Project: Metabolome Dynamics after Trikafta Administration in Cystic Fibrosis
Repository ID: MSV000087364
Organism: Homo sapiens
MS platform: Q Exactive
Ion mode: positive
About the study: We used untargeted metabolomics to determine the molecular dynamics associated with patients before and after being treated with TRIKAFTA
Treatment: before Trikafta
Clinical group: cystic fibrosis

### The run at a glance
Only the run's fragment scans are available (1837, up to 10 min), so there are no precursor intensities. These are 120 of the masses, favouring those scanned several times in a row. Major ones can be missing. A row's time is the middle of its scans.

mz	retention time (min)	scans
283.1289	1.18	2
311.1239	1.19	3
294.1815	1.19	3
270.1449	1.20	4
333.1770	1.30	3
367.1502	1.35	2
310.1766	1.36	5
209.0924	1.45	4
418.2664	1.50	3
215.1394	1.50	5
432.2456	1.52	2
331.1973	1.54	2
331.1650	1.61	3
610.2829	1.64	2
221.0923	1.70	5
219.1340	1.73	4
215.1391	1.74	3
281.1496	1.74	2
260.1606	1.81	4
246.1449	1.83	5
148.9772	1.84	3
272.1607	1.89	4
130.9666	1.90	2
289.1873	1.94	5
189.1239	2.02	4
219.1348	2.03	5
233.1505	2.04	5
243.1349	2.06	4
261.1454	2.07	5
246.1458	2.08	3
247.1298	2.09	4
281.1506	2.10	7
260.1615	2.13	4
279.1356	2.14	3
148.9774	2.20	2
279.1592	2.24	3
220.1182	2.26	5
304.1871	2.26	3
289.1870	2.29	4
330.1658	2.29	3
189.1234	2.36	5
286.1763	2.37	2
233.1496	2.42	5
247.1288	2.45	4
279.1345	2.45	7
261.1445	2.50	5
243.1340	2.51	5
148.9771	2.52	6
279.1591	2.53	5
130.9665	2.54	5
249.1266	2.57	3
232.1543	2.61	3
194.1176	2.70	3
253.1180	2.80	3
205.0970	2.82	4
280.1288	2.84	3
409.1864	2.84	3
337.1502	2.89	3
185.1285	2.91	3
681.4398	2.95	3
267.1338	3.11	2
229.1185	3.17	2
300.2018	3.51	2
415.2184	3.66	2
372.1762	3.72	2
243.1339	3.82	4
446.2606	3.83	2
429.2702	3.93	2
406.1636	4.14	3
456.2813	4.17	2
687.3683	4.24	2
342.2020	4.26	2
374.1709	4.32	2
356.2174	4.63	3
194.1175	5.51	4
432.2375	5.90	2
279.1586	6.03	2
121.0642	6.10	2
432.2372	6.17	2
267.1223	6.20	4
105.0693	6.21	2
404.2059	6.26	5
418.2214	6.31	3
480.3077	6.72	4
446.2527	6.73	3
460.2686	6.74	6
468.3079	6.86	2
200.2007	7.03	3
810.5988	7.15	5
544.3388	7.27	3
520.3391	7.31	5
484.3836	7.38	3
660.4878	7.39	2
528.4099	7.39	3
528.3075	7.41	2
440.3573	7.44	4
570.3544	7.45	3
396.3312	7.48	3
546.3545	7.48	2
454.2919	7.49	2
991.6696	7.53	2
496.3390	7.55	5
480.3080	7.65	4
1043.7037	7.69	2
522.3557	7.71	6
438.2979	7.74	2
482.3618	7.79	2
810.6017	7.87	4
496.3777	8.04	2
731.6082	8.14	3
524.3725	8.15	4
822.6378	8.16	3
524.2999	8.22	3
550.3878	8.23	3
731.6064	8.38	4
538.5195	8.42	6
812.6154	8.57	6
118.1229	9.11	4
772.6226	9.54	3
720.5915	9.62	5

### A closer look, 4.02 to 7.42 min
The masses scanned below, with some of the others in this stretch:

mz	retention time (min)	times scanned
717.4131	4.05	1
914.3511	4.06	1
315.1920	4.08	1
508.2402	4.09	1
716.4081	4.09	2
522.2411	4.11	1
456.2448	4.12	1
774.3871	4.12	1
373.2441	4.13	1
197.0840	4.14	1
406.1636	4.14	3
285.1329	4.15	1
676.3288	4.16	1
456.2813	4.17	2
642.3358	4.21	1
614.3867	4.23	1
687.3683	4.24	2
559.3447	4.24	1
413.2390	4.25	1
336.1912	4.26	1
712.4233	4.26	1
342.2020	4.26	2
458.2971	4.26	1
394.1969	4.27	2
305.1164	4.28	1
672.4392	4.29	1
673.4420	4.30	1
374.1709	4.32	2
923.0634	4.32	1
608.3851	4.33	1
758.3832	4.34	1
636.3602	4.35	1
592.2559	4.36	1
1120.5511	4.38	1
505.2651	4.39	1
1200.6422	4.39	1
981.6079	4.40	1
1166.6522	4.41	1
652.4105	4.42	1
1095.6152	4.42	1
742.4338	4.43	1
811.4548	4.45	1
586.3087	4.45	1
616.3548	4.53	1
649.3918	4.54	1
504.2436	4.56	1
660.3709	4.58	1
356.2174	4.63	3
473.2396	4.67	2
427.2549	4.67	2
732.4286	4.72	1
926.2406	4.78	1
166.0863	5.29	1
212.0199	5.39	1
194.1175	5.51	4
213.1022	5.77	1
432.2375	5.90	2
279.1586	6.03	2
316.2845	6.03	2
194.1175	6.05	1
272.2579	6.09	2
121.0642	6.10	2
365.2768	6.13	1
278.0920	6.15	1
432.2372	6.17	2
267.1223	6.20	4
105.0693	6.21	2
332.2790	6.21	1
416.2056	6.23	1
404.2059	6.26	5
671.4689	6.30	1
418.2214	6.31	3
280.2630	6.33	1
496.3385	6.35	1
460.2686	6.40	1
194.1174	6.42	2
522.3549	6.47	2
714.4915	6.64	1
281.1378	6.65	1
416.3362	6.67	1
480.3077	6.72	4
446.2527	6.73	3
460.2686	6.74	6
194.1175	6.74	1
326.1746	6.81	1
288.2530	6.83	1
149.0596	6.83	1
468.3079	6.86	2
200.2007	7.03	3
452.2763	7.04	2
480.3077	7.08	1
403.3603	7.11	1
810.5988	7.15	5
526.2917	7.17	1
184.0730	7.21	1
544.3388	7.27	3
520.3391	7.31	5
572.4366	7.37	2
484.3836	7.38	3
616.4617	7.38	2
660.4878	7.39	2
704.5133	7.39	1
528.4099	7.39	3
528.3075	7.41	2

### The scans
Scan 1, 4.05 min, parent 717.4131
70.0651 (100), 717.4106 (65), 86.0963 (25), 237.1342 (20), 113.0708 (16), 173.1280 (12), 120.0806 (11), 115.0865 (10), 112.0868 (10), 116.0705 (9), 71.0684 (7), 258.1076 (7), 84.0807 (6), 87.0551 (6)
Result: Best ion formula, uncertain: C34H54N9O8+. The selected precursor is its M+1 isotope peak. Confidence 0.90.

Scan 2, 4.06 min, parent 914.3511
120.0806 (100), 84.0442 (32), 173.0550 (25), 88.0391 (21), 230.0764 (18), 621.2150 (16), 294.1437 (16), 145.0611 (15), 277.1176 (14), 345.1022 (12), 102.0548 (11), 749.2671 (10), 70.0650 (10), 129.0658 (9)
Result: By mass alone: 173.0550 C6H9N2O4+, 120.0806 C8H10N+, 102.0548 C4H8NO2+, 88.0391 C3H6NO2+, 84.0442 C4H6NO+, 70.0650 C4H8N+. Formula: undetermined. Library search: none.

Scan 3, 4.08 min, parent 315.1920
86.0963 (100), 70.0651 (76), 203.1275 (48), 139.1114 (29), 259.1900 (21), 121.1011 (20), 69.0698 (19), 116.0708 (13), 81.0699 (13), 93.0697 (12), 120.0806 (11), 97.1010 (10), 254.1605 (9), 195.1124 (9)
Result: Best ion formula, uncertain: C15H27N2O5+. Another ion of the same compound would help confirm this. Confidence 0.88.
Peak formulas, by exact mass: 259.1900 C14H27O4+ loss of CN2O | 203.1275 C10H19O4+ | 195.1124 C10H15N2O2+ | 139.1114 C9H15O+ | 121.1011 C9H13+ | 120.0806 C8H10N+ | 116.0708 C5H10NO2+ | 97.1010 C7H13+ | 93.0697 C7H9+ | 86.0963 C5H12N+ | 81.0699 C6H9+ | 70.0651 C4H8N+ | 69.0698 C5H9+

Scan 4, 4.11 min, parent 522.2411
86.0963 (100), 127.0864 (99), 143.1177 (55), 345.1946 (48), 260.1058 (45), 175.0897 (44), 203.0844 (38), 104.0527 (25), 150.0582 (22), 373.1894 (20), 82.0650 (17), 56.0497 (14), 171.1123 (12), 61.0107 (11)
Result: C21H40N5O6S2+; most likely C21H39N5O6S2 as [M+H]+. No structure assigned. Confidence 0.98. Class: Polypeptides.
Peak formulas, by exact mass: 373.1894 C16H29N4O4S+ | 345.1946 C15H29N4O3S+ | 175.0897 C7H15N2OS+ | 171.1123 C8H15N2O2+ | 150.0582 C5H12NO2S+ | 143.1177 C7H15N2O+ | 127.0864 C6H11N2O+ | 104.0527 C4H10NS+ | 86.0963 C5H12N+ | 82.0650 C5H8N+ | 61.0107 C2H5S+ | 56.0497 C3H6N+
Chance of each structure for C21H39N5O6S2 [M+H]+: 0.22 CCC(C)C(NC(=O)CNC(=O)C(CCSC)NC(=O)C(C)N)C(=O)NC(CCSC)C(=O)O (in silico) | 0.78 other

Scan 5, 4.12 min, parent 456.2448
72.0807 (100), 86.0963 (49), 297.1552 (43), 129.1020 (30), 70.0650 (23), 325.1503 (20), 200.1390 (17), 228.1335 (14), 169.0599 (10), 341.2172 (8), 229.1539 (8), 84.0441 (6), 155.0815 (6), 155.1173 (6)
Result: C20H34N5O7+; most likely C20H33N5O7 as [M+H]+. No structure assigned. Confidence 0.75.
Peak formulas, by exact mass: 341.2172 C16H29N4O4+ | 325.1503 C14H21N4O5+ | 297.1552 C13H21N4O4+ | 229.1539 C11H21N2O3+ | 228.1335 C10H18N3O3+ | 200.1390 C9H18N3O2+ | 169.0599 C7H9N2O3+ | 155.1173 C8H15N2O+ | 155.0815 C7H11N2O2+ | 129.1020 C6H13N2O+ | 86.0963 C5H12N+ | 84.0441 C4H6NO+ | 72.0807 C4H10N+ | 70.0650 C4H8N+

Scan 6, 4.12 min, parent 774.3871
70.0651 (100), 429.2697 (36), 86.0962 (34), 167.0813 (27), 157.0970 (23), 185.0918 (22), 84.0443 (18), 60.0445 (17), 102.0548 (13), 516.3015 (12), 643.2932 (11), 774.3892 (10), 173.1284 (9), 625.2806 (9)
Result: By mass alone: 102.0548 C4H8NO2+, 86.0962 C5H12N+, 84.0443 C4H6NO+, 70.0651 C4H8N+, 60.0445 C2H6NO+. Formula: undetermined. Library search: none.

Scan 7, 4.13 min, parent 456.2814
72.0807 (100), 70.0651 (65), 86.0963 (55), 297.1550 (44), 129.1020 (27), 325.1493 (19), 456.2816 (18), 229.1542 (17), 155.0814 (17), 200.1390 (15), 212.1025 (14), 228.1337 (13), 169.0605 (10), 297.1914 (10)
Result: C21H38N5O6+; most likely C21H37N5O6 as [M+H]+. No structure assigned. Confidence 0.96.
Peak formulas, by exact mass: 456.2816 precursor | 325.1493 C14H21N4O5+ | 297.1914 C14H25N4O3+ | 297.1550 C13H21N4O4+ | 229.1542 C11H21N2O3+ | 228.1337 C10H18N3O3+ | 212.1025 C9H14N3O3+ | 200.1390 C9H18N3O2+ | 169.0605 C7H9N2O3+ | 155.0814 C7H11N2O2+ | 129.1020 C6H13N2O+ | 86.0963 C5H12N+ | 72.0807 C4H10N+ | 70.0651 C4H8N+

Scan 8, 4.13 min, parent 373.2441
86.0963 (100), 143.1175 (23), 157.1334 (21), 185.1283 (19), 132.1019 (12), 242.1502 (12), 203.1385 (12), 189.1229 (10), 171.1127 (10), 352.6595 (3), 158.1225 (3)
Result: C17H33N4O5+; most likely C17H32N4O5 as [M+H]+. No structure assigned. Confidence 0.95.
Peak formulas, by exact mass: 242.1502 C11H20N3O3+ | 203.1385 C9H19N2O3+ | 189.1229 C8H17N2O3+ | 185.1283 C9H17N2O2+ | 171.1127 C8H15N2O2+ | 157.1334 C8H17N2O+ | 143.1175 C7H15N2O+ | 132.1019 C6H14NO2+ | 86.0963 C5H12N+

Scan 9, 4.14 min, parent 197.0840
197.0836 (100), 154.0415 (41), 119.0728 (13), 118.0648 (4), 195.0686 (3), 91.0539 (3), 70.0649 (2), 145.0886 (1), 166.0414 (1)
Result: Likely 1-(3-Chlorophenyl)piperazine, Clc1cccc(N2CCNCC2)c1 (C10H13ClN2, [M+H]+). Confidence 0.80. Class: Diazinanes.
Peak formulas, by exact mass: 197.0836 precursor | 154.0415 C8H9ClN+ loss of C2H5N | 119.0728 C8H9N+• | 118.0648 C8H8N+ loss of C2H6ClN | 91.0539 C7H7+
Chance of each structure for C10H13ClN2 [M+H]+: 0.80 1-(3-Chlorophenyl)piperazine, Clc1cccc(N2CCNCC2)c1 | 0.20 other

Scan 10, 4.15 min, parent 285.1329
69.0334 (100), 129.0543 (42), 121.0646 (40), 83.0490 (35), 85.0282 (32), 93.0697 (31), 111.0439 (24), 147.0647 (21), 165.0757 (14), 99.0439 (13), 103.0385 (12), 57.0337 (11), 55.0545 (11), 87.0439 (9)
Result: C14H21O6+; most likely C14H20O6 as [M+H]+. No structure assigned. Confidence 0.99.
Peak formulas, by exact mass: 165.0757 C6H13O5+ | 147.0647 C6H11O4+ | 129.0543 C6H9O3+ | 121.0646 C8H9O+ | 111.0439 C6H7O2+ | 103.0385 C4H7O3+ | 99.0439 C5H7O2+ | 93.0697 C7H9+ | 87.0439 C4H7O2+ | 85.0282 C4H5O2+ | 83.0490 C5H7O+ | 69.0334 C4H5O+ | 57.0337 C3H5O+ | 55.0545 C4H7+
Chance of each structure for C14H20O6 [M+H]+: 0.11 Cc1ccc(C2OCC(O)C(C(O)C(O)CO)O2)cc1 | 0.09 Cc1ccc(C2OC(CO)C(O)C(C(O)CO)O2)cc1 | 0.06 OCC(O)C1OCc2ccccc2COC1C(O)CO | 0.74 other

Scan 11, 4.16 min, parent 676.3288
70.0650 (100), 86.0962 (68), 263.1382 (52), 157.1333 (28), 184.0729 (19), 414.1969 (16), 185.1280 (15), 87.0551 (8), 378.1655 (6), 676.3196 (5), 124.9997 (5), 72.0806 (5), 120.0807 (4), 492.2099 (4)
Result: C31H46N7O10+; most likely C31H45N7O10 as [M+H]+. No structure assigned. Confidence 0.97. Class: Peptidomimetics.
Peak formulas, by exact mass: 414.1969 C17H28N5O7+ | 263.1382 C14H19N2O3+ | 185.1280 C9H17N2O2+ | 157.1333 C8H17N2O+ | 120.0807 C8H10N+ | 87.0551 C3H7N2O+ | 86.0962 C5H12N+ | 72.0806 C4H10N+ | 70.0650 C4H8N+
Chance of each structure for C31H45N7O10 [M+H]+: 0.17 CCC(C)C(NC(=O)C(C)N)C(=O)NC(CC(N)=O)C(=O)NC(CC(=O)O)C(=O)N1CCCC1C(=O)NC(Cc1ccccc1)C(=O)O (in silico) | 0.83 other

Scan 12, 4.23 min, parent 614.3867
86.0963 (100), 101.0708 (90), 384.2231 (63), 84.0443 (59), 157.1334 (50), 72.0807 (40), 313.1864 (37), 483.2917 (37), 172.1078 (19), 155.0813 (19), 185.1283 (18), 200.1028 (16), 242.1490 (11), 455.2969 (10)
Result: Tentatively CCC(C)C(NC(=O)C(NC(=O)C(C)NC(=O)C(C)N)C(C)C)C(=O)NC(CCC(N)=O)C(=O)NC(CC(C)C)C(=O)O or a related isomer (C28H51N7O8, [M+H]+). Confidence 0.52. Class: Carboxylic acids and derivatives.
Peak formulas, by exact mass: 384.2231 C17H30N5O5+ | 242.1490 C11H20N3O3+ | 200.1028 C8H14N3O3+ | 185.1283 C9H17N2O2+ | 172.1078 C7H14N3O2+ | 157.1334 C8H17N2O+ | 155.0813 C7H11N2O2+ | 101.0708 C4H9N2O+ | 86.0963 C5H12N+ | 84.0443 C4H6NO+ | 72.0807 C4H10N+

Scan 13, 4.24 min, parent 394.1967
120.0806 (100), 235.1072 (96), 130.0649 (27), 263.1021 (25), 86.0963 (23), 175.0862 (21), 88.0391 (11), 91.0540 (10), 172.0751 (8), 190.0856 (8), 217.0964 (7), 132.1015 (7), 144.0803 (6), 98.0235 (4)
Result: C19H28N3O6+; most likely C19H27N3O6 as [M+H]+. No structure assigned. Confidence 1.00. Class: Polypeptides.
Peak formulas, by exact mass: 263.1021 C13H15N2O4+ | 235.1072 C12H15N2O3+ | 217.0964 C12H13N2O2+ | 190.0856 C11H12NO2+ | 175.0862 C10H11N2O+ | 172.0751 C11H10NO+ | 144.0803 C10H10N+ | 132.1015 C6H14NO2+ | 130.0649 C9H8N+ | 120.0806 C8H10N+ | 91.0540 C7H7+ | 88.0391 C3H6NO2+ | 86.0963 C5H12N+

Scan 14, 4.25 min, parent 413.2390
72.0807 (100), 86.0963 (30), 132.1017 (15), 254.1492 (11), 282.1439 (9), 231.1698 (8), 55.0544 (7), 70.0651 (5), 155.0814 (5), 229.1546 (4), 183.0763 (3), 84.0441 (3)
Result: C19H33N4O6+; most likely C19H32N4O6 as [M+H]+. No structure assigned. Confidence 0.82.
Peak formulas, by exact mass: 282.1439 C13H20N3O4+ | 254.1492 C12H20N3O3+ | 231.1698 C11H23N2O3+ | 229.1546 C11H21N2O3+ | 155.0814 C7H11N2O2+ | 132.1017 C6H14NO2+ | 86.0963 C5H12N+ | 72.0807 C4H10N+ | 70.0651 C4H8N+ | 55.0544 C4H7+

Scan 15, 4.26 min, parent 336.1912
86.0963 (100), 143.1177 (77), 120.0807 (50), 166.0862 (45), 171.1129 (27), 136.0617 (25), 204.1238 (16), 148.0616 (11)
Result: C17H26N3O4+; most likely C17H25N3O4 as [M+H]+. No structure assigned. Confidence 0.99.
Peak formulas, by exact mass: 204.1238 C9H18NO4+ | 171.1129 C8H15N2O2+ | 166.0862 C9H12NO2+ | 143.1177 C7H15N2O+ | 120.0807 C8H10N+ | 86.0963 C5H12N+
Chance of each structure for C17H25N3O4 [M+H]+: 0.22 Gly-Ile-Phe, CCC(C)C(NC(=O)CN)C(=O)NC(Cc1ccccc1)C(=O)O | 0.19 Gly-Leu-Phe, CC(C)CC(NC(=O)CN)C(=O)NC(Cc1ccccc1)C(=O)O | 0.59 other

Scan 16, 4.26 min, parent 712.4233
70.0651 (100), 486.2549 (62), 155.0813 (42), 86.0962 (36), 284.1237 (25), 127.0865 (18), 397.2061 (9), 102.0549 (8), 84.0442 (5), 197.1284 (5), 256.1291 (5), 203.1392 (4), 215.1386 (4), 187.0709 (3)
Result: C33H58N7O10+; most likely C33H57N7O10 as [M+H]+. No structure assigned. Confidence 0.85.
Peak formulas, by exact mass: 486.2549 C21H36N5O8+ | 203.1392 C9H19N2O3+ | 197.1284 C10H17N2O2+ | 155.0813 C7H11N2O2+ | 127.0865 C6H11N2O+ | 102.0549 C4H8NO2+ | 86.0962 C5H12N+ | 84.0442 C4H6NO+ | 70.0651 C4H8N+

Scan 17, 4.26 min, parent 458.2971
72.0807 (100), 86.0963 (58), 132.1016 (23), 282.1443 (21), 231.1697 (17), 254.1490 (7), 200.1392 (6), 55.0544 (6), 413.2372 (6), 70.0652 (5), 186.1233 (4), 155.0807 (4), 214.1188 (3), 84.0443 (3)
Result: C21H40N5O6+; most likely C21H39N5O6 as [M+H]+. No structure assigned. Confidence 0.83.
Peak formulas, by exact mass: 413.2372 C19H33N4O6+ loss of C2H7N | 282.1443 C13H20N3O4+ | 254.1490 C12H20N3O3+ | 231.1697 C11H23N2O3+ | 200.1392 C9H18N3O2+ | 186.1233 C8H16N3O2+ | 132.1016 C6H14NO2+ | 86.0963 C5H12N+ | 72.0807 C4H10N+ | 70.0652 C4H8N+ | 55.0544 C4H7+

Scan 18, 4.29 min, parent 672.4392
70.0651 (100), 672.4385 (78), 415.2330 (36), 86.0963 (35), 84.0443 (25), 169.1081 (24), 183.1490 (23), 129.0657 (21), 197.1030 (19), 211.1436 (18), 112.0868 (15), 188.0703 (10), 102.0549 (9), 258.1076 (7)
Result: Best ion formula, uncertain: C30H58N9O8+. Confidence 0.66.
Peak formulas, by exact mass: 672.4385 precursor | 415.2330 C21H35O8+ | 258.1076 C10H16N3O5+ | 211.1436 C11H19N2O2+ | 197.1030 C8H13N4O2+ | 188.0703 C11H10NO2+ | 183.1490 C10H19N2O+ | 169.1081 C7H13N4O+ | 129.0657 C5H9N2O2+ | 112.0868 C5H10N3+ | 102.0549 C4H8NO2+ | 86.0963 C5H12N+ | 84.0443 C4H6NO+ | 70.0651 C4H8N+

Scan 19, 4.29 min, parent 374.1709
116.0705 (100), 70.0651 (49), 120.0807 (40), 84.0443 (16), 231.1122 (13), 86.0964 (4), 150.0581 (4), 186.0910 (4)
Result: Tentatively O=C1CCC(C(=O)NC(Cc2ccccc2)C(=O)N2CCCC2C(=O)O)N1 or a related isomer (C19H23N3O5, [M+H]+). Confidence 0.62.
Peak formulas, by exact mass: 231.1122 C13H15N2O2+ | 120.0807 C8H10N+ | 116.0705 C5H10NO2+ | 86.0964 C5H12N+ | 84.0443 C4H6NO+ | 70.0651 C4H8N+

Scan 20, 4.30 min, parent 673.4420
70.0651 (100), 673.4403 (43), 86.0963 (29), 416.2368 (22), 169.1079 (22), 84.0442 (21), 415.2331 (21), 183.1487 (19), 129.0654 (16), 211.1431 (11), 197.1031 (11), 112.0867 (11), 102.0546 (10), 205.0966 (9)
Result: By mass alone: 129.0654 C5H9N2O2+, 102.0546 C4H8NO2+, 86.0963 C5H12N+, 84.0442 C4H6NO+, 70.0651 C4H8N+. Formula: undetermined. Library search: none.

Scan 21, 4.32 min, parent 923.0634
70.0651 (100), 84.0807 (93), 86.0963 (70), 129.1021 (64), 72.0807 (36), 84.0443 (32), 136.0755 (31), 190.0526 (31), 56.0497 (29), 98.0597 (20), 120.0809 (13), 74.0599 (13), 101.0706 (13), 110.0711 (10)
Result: By mass alone: 120.0809 C8H10N+, 101.0706 C4H9N2O+, 86.0963 C5H12N+, 84.0807 C5H10N+, 84.0443 C4H6NO+, 74.0599 C3H8NO+, 72.0807 C4H10N+, 70.0651 C4H8N+, 56.0497 C3H6N+. Formula: undetermined. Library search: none.

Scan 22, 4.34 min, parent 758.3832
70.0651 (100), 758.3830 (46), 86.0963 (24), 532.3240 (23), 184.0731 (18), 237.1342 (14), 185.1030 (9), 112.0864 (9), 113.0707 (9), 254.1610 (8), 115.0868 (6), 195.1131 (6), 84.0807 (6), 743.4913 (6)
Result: By mass alone: 115.0868 C5H11N2O+, 113.0707 C5H9N2O+, 112.0864 C5H10N3+, 86.0963 C5H12N+, 84.0807 C5H10N+, 70.0651 C4H8N+. Formula: undetermined. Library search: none.

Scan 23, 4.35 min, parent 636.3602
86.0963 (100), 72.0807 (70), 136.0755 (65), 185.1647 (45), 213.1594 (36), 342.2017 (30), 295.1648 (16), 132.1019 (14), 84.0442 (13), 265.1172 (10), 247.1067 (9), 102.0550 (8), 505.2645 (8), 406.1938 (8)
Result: C31H50N5O9+; most likely C31H49N5O9 as [M+H]+. No structure assigned. Confidence 0.80.
Peak formulas, by exact mass: 505.2645 C25H37N4O7+ | 406.1938 C15H28N5O8+ | 342.2017 C16H28N3O5+ | 295.1648 C15H23N2O4+ | 265.1172 C13H17N2O4+ | 247.1067 C13H15N2O3+ | 213.1594 C11H21N2O2+ | 185.1647 C10H21N2O+ | 136.0755 C8H10NO+ | 132.1019 C6H14NO2+ | 102.0550 C4H8NO2+ | 86.0963 C5H12N+ | 84.0442 C4H6NO+ | 72.0807 C4H10N+

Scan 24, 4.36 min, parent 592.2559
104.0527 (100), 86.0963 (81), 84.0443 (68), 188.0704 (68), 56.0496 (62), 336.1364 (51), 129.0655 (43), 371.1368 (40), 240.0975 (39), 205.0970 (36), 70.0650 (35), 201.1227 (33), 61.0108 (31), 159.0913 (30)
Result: Best ion formula, uncertain: C26H38N7O7S+. Another ion of the same compound would help confirm this. Confidence 0.85.
Peak formulas, by exact mass: 205.0970 C11H13N2O2+ | 201.1227 C9H17N2O3+ | 159.0913 C10H11N2+ | 129.0655 C5H9N2O2+ | 104.0527 C4H10NS+ | 86.0963 C5H12N+ | 84.0443 C4H6NO+ | 70.0650 C4H8N+ | 61.0108 C2H5S+ | 56.0496 C3H6N+

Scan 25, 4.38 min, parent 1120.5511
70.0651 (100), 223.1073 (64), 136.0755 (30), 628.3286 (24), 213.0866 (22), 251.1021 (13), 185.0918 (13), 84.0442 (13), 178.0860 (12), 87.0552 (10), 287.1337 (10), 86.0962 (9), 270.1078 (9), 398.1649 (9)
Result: By mass alone: 87.0552 C3H7N2O+, 86.0962 C5H12N+, 84.0442 C4H6NO+, 70.0651 C4H8N+. Formula: undetermined. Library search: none.

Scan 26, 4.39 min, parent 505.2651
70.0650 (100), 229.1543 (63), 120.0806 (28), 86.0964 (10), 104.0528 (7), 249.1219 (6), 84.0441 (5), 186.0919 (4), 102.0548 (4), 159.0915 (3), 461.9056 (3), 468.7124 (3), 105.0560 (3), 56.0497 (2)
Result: Best ion formula, uncertain: C25H37N4O7+. Confidence 0.81.
Peak formulas, by exact mass: 249.1219 C13H17N2O3+ | 229.1543 C11H21N2O3+ | 186.0919 C12H12NO+ | 120.0806 C8H10N+ | 86.0964 C5H12N+ | 84.0441 C4H6NO+ | 70.0650 C4H8N+

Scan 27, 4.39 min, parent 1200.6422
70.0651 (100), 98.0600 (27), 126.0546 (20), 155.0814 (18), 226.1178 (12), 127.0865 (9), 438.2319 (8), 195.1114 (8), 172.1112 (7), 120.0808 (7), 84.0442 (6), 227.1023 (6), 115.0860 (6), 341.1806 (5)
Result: Best ion formula, uncertain: C59H86N13O14+. Confidence 0.53.
Peak formulas, by exact mass: 226.1178 C10H16N3O3+ | 172.1112 C12H14N+ | 155.0814 C7H11N2O2+ | 127.0865 C6H11N2O+ | 126.0546 C6H8NO2+ | 120.0808 C8H10N+ | 115.0860 C5H11N2O+ | 98.0600 C5H8NO+ | 84.0442 C4H6NO+ | 70.0651 C4H8N+

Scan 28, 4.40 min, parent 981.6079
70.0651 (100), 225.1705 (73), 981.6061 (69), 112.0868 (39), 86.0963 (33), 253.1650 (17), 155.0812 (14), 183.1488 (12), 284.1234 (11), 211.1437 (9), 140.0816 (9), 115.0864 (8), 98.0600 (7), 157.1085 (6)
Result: C45H81N12O12+; most likely C45H80N12O12 as [M+H]+. No structure assigned. Confidence 0.88.
Peak formulas, by exact mass: 981.6061 precursor | 225.1705 C11H21N4O+ | 211.1437 C11H19N2O2+ | 183.1488 C10H19N2O+ | 157.1085 C6H13N4O+ | 155.0812 C7H11N2O2+ | 140.0816 C6H10N3O+ | 115.0864 C5H11N2O+ | 112.0868 C5H10N3+ | 98.0600 C5H8NO+ | 86.0963 C5H12N+ | 70.0651 C4H8N+
Chance of each structure for C45H80N12O12 [M+H]+: 0.15 CC(C)CC(NC(=O)C(N)CCCN=C(N)N)C(=O)NC(CC(C)C)C(=O)NC(CC(C)C)C(=O)N1CCCC1C(=O)NCC(=O)NC(CCC(=O)O)C(=O)NC(CC(C)C)C(=O)NC(C)C(=O)O | 0.85 other

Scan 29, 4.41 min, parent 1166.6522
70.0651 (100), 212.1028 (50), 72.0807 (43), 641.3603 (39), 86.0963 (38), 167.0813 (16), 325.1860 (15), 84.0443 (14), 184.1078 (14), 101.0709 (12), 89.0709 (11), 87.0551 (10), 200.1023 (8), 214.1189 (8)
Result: C56H88N13O14+; most likely C28H42N6O7 as [2M+NH4]+. No structure assigned. Confidence 0.85. Class: Polypeptides. Another ion of the same compound would help confirm this.
Peak formulas, by exact mass: 214.1189 C9H16N3O3+ | 212.1028 C9H14N3O3+ | 200.1023 C8H14N3O3+ | 184.1078 C8H14N3O2+ | 167.0813 C8H11N2O2+ | 101.0709 C4H9N2O+ | 89.0709 C3H9N2O+ | 87.0551 C3H7N2O+ | 86.0963 C5H12N+ | 84.0443 C4H6NO+ | 72.0807 C4H10N+ | 70.0651 C4H8N+

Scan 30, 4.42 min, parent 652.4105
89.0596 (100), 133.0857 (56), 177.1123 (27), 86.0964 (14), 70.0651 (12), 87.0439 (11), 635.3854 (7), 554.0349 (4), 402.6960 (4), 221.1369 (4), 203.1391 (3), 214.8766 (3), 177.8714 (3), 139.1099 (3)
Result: Best ion formula, uncertain: C28H62NO15+. Confidence 0.90. Class: Organooxygen compounds.
Peak formulas, by exact mass: 635.3854 C28H59O15+ loss of NH3 | 177.1123 C8H17O4+ | 133.0857 C6H13O3+ | 89.0596 C4H9O2+ | 87.0439 C4H7O2+

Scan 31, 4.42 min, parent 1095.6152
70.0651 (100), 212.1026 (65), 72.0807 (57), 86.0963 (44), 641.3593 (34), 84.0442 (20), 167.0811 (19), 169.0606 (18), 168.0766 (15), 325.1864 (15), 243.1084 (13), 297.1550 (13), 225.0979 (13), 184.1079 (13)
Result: Best ion formula, uncertain: C48H83N14O15+. Confidence 0.69. Class: Polypeptides.
Peak formulas, by exact mass: 212.1026 C9H14N3O3+ | 184.1079 C8H14N3O2+ | 169.0606 C7H9N2O3+ | 168.0766 C7H10N3O2+ | 167.0811 C8H11N2O2+ | 86.0963 C5H12N+ | 84.0442 C4H6NO+ | 72.0807 C4H10N+ | 70.0651 C4H8N+

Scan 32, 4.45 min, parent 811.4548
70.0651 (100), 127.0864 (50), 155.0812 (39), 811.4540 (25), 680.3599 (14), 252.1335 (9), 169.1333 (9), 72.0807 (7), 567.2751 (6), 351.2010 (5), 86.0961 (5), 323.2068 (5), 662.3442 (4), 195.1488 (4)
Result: Best ion formula, uncertain: C37H63N8O12+. Confidence 0.65.
Peak formulas, by exact mass: 811.4540 precursor | 252.1335 C12H18N3O3+ | 169.1333 C9H17N2O+ | 155.0812 C7H11N2O2+ | 127.0864 C6H11N2O+ | 86.0961 C5H12N+ | 72.0807 C4H10N+ | 70.0651 C4H8N+

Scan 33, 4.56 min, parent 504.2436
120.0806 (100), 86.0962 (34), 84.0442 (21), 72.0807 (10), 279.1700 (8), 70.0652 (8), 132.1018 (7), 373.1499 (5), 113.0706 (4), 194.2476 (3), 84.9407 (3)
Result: C24H34N5O7+; most likely C24H33N5O7 as [M+H]+. No structure assigned. Confidence 0.85. Class: Polypeptides.
Peak formulas, by exact mass: 373.1499 C18H21N4O5+ | 279.1700 C15H23N2O3+ | 132.1018 C6H14NO2+ | 120.0806 C8H10N+ | 86.0962 C5H12N+ | 84.0442 C4H6NO+ | 72.0807 C4H10N+ | 70.0652 C4H8N+

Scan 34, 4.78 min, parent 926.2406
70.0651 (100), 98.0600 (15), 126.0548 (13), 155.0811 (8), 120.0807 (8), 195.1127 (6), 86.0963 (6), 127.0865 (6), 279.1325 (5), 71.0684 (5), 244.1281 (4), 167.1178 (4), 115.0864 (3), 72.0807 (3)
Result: By mass alone: 120.0807 C8H10N+, 86.0963 C5H12N+, 70.0651 C4H8N+. Formula: undetermined. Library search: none.

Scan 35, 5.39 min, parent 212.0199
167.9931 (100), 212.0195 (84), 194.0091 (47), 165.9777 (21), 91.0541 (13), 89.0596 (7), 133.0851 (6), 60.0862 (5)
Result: Likely 2-(1,3-benzothiazol-2-ylsulfanyl)ethanol, OCCSc1nc2ccccc2s1 (C9H9NOS2, [M+H]+). Confidence 0.78. Class: Benzothiazoles.
Peak formulas, by exact mass: 212.0195 precursor | 194.0091 C9H8NS2+ loss of H2O | 167.9931 C7H6NS2+ loss of C2H4O | 165.9777 C7H4NS2+ loss of C2H6O | 91.0541 C7H7+
Chance of each structure for C9H9NOS2 [M+H]+: 0.78 2-(1,3-benzothiazol-2-ylsulfanyl)ethanol, OCCSc1nc2ccccc2s1 | 0.22 other

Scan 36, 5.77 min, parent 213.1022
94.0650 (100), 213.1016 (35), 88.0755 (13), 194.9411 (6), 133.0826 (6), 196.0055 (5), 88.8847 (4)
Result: Tentatively 1,3-Diphenylurea, O=C(Nc1ccccc1)Nc1ccccc1 (C13H12N2O, [M+H]+). Confidence 0.62.
Peak formulas, by exact mass: 213.1016 precursor | 94.0650 C6H8N+
Chance of each structure for C13H12N2O [M+H]+: 0.62 1,3-Diphenylurea, O=C(Nc1ccccc1)Nc1ccccc1 | 0.38 other

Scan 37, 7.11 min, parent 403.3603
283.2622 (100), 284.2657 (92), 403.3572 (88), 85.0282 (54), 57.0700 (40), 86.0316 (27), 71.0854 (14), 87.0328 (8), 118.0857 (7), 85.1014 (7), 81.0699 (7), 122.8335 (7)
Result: Best ion formula, uncertain: C23H48NO4+. The selected precursor is its M+1 isotope peak. Confidence 0.86.

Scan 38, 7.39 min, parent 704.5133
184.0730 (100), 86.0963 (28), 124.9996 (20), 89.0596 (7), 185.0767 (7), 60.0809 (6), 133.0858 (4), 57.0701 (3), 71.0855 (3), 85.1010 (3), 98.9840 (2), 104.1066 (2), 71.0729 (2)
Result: By mass alone: 89.0596 C4H9O2+, 86.0963 C5H12N+, 60.0809 C3H10N+. Formula: undetermined. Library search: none.

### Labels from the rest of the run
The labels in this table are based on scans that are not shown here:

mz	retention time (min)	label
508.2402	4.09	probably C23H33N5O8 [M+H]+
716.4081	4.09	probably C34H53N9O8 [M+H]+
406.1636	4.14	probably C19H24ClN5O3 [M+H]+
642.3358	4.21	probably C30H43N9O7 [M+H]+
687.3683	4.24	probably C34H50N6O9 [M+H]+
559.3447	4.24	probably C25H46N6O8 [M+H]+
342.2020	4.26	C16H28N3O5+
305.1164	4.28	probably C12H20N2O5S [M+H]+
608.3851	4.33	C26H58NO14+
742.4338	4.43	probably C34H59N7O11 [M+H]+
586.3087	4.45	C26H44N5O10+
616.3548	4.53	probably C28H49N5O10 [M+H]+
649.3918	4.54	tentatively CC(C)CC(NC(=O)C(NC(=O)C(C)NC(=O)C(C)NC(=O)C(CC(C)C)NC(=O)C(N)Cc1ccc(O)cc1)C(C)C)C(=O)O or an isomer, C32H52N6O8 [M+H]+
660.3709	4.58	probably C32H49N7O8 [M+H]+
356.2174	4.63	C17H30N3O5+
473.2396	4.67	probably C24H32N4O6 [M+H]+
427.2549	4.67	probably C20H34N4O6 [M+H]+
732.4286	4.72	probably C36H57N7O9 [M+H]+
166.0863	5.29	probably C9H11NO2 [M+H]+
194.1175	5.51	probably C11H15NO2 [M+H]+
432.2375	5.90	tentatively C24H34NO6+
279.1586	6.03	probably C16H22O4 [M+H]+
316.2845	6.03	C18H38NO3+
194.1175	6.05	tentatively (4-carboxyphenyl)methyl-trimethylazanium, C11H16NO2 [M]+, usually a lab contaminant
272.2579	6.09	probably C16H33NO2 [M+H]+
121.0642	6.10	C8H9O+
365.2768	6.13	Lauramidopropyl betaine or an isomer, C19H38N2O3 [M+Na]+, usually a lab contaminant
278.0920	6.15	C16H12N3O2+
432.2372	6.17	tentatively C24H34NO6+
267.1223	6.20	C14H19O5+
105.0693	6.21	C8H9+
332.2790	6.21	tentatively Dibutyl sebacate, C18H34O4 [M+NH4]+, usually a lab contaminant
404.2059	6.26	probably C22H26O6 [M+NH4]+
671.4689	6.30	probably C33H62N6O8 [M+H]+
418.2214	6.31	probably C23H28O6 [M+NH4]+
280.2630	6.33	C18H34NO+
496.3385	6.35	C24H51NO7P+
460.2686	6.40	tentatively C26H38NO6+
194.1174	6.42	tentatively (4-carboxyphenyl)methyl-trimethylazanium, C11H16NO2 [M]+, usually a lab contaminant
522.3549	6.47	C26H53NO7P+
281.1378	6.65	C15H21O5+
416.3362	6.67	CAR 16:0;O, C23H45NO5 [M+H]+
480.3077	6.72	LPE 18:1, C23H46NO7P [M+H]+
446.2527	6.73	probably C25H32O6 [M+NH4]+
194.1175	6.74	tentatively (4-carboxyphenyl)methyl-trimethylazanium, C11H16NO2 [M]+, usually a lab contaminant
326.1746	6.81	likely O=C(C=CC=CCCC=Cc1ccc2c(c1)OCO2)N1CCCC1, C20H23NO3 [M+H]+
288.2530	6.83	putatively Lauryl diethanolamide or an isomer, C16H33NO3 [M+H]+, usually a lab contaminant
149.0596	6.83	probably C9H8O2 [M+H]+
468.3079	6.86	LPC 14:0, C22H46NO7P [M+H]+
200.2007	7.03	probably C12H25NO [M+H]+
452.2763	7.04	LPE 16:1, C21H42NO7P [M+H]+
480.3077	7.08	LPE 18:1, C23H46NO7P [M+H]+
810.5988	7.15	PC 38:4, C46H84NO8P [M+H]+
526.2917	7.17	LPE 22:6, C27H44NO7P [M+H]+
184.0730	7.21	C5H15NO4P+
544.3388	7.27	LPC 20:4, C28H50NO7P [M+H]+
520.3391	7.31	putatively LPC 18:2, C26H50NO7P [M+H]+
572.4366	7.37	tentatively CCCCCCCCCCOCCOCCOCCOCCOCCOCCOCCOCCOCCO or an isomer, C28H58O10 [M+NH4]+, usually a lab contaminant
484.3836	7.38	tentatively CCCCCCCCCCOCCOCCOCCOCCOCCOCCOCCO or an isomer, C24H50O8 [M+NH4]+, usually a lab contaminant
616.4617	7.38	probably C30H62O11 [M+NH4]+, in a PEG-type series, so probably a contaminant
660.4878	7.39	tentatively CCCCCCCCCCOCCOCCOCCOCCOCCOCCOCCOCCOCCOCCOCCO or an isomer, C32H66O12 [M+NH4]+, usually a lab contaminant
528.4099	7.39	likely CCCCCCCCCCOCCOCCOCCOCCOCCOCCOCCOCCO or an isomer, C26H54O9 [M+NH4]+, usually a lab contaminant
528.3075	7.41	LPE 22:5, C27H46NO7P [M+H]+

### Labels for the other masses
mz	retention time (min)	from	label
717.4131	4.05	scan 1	perhaps an isotope peak of C34H54N9O8+
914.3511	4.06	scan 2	not assigned
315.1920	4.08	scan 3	tentatively C15H27N2O5+
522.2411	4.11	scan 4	probably C21H39N5O6S2 [M+H]+
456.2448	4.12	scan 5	probably C20H33N5O7 [M+H]+
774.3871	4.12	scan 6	not assigned
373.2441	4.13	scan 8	probably C17H32N4O5 [M+H]+
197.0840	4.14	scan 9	likely 1-(3-Chlorophenyl)piperazine, C10H13ClN2 [M+H]+
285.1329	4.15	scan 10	probably C14H20O6 [M+H]+
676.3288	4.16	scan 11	probably C31H45N7O10 [M+H]+
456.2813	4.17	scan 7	probably C21H37N5O6 [M+H]+
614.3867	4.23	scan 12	tentatively CCC(C)C(NC(=O)C(NC(=O)C(C)NC(=O)C(C)N)C(C)C)C(=O)NC(CCC(N)=O)C(=O)NC(CC(C)C)C(=O)O or an isomer, C28H51N7O8 [M+H]+
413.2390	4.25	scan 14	probably C19H32N4O6 [M+H]+
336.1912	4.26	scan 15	probably C17H25N3O4 [M+H]+
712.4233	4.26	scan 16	probably C33H57N7O10 [M+H]+
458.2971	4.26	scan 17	probably C21H39N5O6 [M+H]+
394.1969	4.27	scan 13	probably C19H27N3O6 [M+H]+
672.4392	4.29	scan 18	tentatively C30H58N9O8+
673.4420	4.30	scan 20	not assigned
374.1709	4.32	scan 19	tentatively O=C1CCC(C(=O)NC(Cc2ccccc2)C(=O)N2CCCC2C(=O)O)N1 or an isomer, C19H23N3O5 [M+H]+
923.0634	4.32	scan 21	not assigned
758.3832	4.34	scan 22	not assigned
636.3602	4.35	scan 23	probably C31H49N5O9 [M+H]+
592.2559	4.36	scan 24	tentatively C26H38N7O7S+
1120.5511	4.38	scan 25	not assigned
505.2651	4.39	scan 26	tentatively C25H37N4O7+
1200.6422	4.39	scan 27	tentatively C59H86N13O14+
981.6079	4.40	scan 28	probably C45H80N12O12 [M+H]+
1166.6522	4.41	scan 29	probably C28H42N6O7 [2M+NH4]+
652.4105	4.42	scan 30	tentatively C28H62NO15+
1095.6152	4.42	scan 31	tentatively C48H83N14O15+
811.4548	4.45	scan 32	tentatively C37H63N8O12+
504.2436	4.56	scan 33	probably C24H33N5O7 [M+H]+
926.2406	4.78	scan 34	not assigned
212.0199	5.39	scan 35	likely 2-(1,3-benzothiazol-2-ylsulfanyl)ethanol, C9H9NOS2 [M+H]+, usually a lab contaminant
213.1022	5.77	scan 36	tentatively 1,3-Diphenylurea, C13H12N2O [M+H]+, usually a lab contaminant
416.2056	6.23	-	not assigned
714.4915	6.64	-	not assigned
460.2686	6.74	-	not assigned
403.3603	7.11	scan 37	perhaps an isotope peak of C23H48NO4+
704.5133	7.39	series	likely a PEG-type polymer or detergent, one of a series 44.026 Da apart in neutral mass